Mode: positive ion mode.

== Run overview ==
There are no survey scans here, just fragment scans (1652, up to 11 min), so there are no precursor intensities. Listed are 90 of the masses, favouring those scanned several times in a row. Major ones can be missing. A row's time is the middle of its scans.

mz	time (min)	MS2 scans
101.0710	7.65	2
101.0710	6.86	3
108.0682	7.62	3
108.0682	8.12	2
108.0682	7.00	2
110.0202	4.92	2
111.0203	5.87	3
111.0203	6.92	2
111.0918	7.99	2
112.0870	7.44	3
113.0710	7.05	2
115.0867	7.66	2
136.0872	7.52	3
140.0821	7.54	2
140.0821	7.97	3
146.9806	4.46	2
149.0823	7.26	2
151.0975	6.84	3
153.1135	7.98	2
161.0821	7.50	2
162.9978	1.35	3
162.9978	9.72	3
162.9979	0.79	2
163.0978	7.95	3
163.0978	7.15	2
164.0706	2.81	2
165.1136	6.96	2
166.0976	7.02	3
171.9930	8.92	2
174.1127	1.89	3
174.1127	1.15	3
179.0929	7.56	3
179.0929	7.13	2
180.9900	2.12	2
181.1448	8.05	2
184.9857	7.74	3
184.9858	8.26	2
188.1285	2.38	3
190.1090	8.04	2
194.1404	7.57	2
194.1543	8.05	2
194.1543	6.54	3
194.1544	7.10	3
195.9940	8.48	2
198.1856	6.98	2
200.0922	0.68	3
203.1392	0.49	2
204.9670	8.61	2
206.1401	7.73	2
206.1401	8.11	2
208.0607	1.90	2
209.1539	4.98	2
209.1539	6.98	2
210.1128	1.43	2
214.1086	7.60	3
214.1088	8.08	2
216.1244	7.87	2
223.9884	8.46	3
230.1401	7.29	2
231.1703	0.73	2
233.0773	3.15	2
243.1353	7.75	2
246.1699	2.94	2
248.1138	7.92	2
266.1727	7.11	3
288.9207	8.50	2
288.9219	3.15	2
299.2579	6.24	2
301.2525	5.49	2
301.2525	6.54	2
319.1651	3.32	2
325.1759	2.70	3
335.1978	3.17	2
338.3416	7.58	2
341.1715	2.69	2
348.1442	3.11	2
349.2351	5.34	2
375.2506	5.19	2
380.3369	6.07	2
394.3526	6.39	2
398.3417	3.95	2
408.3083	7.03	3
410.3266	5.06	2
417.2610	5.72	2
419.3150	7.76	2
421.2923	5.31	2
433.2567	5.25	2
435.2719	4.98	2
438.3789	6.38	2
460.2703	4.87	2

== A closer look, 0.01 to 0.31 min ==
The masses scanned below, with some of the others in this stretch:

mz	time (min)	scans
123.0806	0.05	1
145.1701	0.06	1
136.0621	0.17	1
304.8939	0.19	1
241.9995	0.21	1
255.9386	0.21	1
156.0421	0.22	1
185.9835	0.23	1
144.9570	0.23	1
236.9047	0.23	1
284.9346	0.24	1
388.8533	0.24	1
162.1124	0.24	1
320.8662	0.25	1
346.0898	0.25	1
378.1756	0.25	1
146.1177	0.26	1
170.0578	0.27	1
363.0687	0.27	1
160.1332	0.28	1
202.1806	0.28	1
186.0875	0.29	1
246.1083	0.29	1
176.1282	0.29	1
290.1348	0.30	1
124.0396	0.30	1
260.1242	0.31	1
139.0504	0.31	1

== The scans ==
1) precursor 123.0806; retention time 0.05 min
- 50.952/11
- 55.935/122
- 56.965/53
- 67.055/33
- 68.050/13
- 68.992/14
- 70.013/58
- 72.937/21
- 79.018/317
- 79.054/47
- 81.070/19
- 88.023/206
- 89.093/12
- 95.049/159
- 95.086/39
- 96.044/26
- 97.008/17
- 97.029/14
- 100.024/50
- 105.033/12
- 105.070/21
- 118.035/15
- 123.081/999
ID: Peaks explained: 95.049 C6H7O+, 79.018 C5H3O+. Likely formula C8H10O ([M+H]+, ion C8H11O+). Confidence 0.94.

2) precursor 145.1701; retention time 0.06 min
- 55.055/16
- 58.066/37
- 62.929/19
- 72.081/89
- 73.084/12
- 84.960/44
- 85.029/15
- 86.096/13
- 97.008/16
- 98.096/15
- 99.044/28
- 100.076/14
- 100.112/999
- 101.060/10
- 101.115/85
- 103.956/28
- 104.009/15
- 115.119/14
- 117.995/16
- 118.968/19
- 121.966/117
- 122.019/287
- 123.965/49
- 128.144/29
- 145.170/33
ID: Fragments: 100.112 C6H14N+, 72.081 C4H10N+. Likely formula C8H20N2 ([M+H]+, ion C8H21N2+). Confidence 0.96. Likely class: Organonitrogen compounds.

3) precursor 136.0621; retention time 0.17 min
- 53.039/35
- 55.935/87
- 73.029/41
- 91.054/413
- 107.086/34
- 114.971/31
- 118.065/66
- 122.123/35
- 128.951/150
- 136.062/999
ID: Ion formula probably C5H6N5+.

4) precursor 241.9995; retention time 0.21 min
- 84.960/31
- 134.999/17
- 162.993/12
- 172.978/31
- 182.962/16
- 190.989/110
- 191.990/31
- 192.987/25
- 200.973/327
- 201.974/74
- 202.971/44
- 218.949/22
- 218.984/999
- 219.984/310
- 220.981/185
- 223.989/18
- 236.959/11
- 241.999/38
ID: Reads as inorganic or metal-containing ion. Confidence 0.80.

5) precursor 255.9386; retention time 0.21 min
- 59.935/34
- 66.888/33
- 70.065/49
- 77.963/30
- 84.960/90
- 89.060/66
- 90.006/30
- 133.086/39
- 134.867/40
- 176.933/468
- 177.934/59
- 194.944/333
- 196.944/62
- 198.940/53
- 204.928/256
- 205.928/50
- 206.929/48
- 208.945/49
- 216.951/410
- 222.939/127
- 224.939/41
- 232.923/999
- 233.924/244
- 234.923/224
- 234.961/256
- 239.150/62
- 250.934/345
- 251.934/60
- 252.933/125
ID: Reads as inorganic or metal-containing ion. Confidence 0.80.

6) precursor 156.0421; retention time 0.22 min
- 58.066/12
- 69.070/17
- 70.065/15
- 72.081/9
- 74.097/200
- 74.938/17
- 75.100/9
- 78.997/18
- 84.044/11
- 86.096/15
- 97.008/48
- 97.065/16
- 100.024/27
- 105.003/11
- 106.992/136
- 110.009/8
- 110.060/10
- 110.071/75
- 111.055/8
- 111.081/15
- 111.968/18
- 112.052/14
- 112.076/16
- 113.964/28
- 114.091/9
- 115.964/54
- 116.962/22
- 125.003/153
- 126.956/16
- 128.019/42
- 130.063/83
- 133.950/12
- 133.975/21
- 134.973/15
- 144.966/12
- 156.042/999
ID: Ion formula probably C3H11NO4P+. The call may need more than this one scan.

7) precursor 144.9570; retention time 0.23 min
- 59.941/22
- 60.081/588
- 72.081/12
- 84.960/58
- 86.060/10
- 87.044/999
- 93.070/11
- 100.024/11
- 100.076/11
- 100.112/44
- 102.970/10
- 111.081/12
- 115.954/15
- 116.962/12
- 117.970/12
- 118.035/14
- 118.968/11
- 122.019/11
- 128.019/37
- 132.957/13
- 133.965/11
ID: Reads as inorganic or metal-containing ion. A better scan would help confirm this. Confidence 0.78.

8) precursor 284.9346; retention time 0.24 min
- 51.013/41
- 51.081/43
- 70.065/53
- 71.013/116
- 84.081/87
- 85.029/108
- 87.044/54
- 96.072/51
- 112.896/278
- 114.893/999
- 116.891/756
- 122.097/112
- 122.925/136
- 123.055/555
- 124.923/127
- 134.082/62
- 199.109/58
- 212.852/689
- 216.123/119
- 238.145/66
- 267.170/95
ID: Reads as inorganic or metal-containing ion. Confidence 0.80.

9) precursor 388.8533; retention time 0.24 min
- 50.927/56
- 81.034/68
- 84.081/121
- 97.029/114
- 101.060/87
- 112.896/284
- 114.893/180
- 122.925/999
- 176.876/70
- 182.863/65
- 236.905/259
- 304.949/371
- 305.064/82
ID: Reads as inorganic or metal-containing ion. Confidence 0.65.

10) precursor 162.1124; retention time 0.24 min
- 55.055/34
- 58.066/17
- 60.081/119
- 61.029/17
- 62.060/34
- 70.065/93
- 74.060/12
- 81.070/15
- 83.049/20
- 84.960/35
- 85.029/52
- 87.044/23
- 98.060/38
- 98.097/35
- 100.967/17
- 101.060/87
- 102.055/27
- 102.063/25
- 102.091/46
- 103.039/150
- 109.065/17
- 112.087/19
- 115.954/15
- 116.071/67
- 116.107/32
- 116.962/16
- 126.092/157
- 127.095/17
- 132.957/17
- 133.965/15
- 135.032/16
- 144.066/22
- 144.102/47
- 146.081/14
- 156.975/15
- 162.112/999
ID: Ion formula C7H16NO3+; adduct and structure open. Confidence 1.00.

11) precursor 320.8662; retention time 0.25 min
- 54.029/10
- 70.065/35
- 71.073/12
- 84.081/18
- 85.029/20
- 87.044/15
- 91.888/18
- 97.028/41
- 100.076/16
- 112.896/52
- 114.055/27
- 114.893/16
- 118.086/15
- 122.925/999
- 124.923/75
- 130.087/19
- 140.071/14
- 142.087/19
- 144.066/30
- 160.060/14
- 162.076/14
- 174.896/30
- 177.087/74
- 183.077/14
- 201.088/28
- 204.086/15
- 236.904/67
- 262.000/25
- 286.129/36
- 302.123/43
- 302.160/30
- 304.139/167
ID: Reads as inorganic or metal-containing ion. A better scan would help confirm this. Confidence 0.78.

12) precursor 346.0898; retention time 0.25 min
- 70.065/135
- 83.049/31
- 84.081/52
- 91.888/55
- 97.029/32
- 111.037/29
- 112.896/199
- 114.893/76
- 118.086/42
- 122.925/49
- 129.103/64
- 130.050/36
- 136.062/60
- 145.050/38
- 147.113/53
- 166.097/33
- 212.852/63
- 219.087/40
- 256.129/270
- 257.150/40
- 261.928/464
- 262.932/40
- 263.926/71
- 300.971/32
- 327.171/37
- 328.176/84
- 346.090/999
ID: Small ions: 147.113 C6H15N2O2+, 136.062 C5H6N5+, 129.103 C6H13N2O+, 84.081 C5H10N+, 70.065 C4H8N+. Commonly read as 70.065 (proline immonium), though other structures fit.

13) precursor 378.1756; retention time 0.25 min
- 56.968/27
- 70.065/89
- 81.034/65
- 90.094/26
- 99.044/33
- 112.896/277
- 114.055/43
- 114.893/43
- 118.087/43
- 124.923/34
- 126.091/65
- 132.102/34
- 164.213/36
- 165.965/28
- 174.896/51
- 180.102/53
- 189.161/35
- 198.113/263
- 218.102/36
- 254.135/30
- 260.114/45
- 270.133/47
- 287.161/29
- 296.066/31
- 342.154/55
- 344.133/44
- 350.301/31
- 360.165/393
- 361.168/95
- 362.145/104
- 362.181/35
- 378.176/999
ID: Peaks explained: 362.145 C15H24NO9+, 360.165 C16H26NO8+, 198.113 C10H16NO3+. Ion formula probably C16H28NO9+. Confidence 0.81.

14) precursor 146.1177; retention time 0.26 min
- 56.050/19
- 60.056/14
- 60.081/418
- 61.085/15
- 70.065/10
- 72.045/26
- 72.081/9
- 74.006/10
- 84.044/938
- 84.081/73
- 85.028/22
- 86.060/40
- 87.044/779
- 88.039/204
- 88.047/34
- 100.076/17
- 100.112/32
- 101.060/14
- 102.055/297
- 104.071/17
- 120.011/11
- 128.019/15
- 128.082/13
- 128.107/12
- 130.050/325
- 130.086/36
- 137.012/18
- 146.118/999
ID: Fragment formulas: 87.044 C4H7O2+, 84.044 C4H6NO+, 60.081 C3H10N+. Ion formula C7H16NO2+; adduct and structure open. Confidence 1.00.

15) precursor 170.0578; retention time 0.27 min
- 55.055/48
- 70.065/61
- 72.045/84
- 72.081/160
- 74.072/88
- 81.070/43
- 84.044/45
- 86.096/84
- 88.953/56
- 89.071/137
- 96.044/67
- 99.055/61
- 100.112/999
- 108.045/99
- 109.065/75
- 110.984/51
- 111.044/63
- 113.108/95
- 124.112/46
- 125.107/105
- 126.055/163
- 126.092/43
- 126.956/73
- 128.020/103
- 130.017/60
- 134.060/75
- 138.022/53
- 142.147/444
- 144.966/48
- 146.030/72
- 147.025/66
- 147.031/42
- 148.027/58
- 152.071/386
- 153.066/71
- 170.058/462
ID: Precursor loses H3PO4 to 72.081. Small ions: 126.055 C6H8NO2+, 108.045 C6H6NO+, 89.071 C3H9N2O+, 74.072 C2H8N3+, 72.081 C4H10N+.

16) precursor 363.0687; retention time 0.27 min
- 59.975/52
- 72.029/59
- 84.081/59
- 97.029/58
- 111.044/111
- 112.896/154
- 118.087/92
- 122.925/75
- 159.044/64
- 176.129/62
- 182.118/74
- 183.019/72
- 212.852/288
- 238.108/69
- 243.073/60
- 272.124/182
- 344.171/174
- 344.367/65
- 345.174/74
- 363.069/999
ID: Small ions: 118.087 C5H12NO2+, 111.044 C6H7O2+, 97.029 C5H5O2+, 84.081 C5H10N+. Commonly read as 84.081 (lysine or pipecolate immonium), though other structures fit.

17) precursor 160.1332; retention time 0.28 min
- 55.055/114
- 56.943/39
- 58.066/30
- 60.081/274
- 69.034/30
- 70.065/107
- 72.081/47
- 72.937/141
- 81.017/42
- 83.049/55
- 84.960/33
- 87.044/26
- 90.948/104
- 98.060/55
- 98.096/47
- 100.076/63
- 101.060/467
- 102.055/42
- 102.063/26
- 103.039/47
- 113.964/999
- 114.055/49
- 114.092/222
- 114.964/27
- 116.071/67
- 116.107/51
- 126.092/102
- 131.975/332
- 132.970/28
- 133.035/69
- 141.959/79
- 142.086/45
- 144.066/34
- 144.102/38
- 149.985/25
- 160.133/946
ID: Fragment formulas: 101.060 C5H9O2+, 60.081 C3H10N+. Ion formula C8H18NO2+; adduct and structure open.

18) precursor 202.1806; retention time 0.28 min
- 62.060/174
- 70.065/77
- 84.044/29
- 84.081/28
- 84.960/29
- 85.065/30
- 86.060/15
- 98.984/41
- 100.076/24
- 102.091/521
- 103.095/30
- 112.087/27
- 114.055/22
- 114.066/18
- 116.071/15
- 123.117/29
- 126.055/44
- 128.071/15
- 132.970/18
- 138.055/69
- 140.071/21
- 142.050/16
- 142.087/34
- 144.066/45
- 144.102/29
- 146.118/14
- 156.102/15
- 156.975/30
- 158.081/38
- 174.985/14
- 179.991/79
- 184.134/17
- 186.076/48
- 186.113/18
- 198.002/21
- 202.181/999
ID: Assigned product ions: 102.091 C5H12NO+, 62.060 C2H8NO+. Likely formula C11H23NO2 ([M+H]+, ion C11H24NO2+). Confidence 0.75.
Chance of each structure for C11H23NO2 [M+H]+:
  0.14 4-Hydroxy-1-(2-hydroxyethyl)-2,2,6,6-tetramethylpiperidine, CC1(C)CC(O)CC(C)(C)N1CCO
  0.86 none of these

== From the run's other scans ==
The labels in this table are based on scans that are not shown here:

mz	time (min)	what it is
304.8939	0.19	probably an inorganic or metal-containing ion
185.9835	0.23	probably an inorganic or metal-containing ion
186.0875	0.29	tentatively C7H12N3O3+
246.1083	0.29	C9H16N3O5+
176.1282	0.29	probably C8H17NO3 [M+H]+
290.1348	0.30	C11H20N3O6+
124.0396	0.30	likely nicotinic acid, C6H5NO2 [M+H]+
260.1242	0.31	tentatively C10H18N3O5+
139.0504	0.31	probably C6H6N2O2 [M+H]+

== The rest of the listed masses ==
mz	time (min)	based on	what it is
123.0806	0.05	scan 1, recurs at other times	probably C8H10O [M+H]+ (perhaps background, or a peak's tail)
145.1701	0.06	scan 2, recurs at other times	probably C8H20N2 [M+H]+ (perhaps background, or a peak's tail)
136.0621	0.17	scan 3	tentatively C5H6N5+
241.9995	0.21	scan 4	probably an inorganic or metal-containing ion
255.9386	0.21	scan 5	probably an inorganic or metal-containing ion
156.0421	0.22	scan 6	tentatively C3H11NO4P+
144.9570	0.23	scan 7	probably an inorganic or metal-containing ion
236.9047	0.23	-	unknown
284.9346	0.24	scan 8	probably an inorganic or metal-containing ion
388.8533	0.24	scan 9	probably an inorganic or metal-containing ion
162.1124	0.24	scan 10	C7H16NO3+
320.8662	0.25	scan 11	probably an inorganic or metal-containing ion
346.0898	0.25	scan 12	unknown
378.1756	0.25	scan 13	tentatively C16H28NO9+
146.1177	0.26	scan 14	C7H16NO2+
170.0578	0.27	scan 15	unknown
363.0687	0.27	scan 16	unknown
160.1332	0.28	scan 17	probably C8H18NO2+
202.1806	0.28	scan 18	probably C11H23NO2 [M+H]+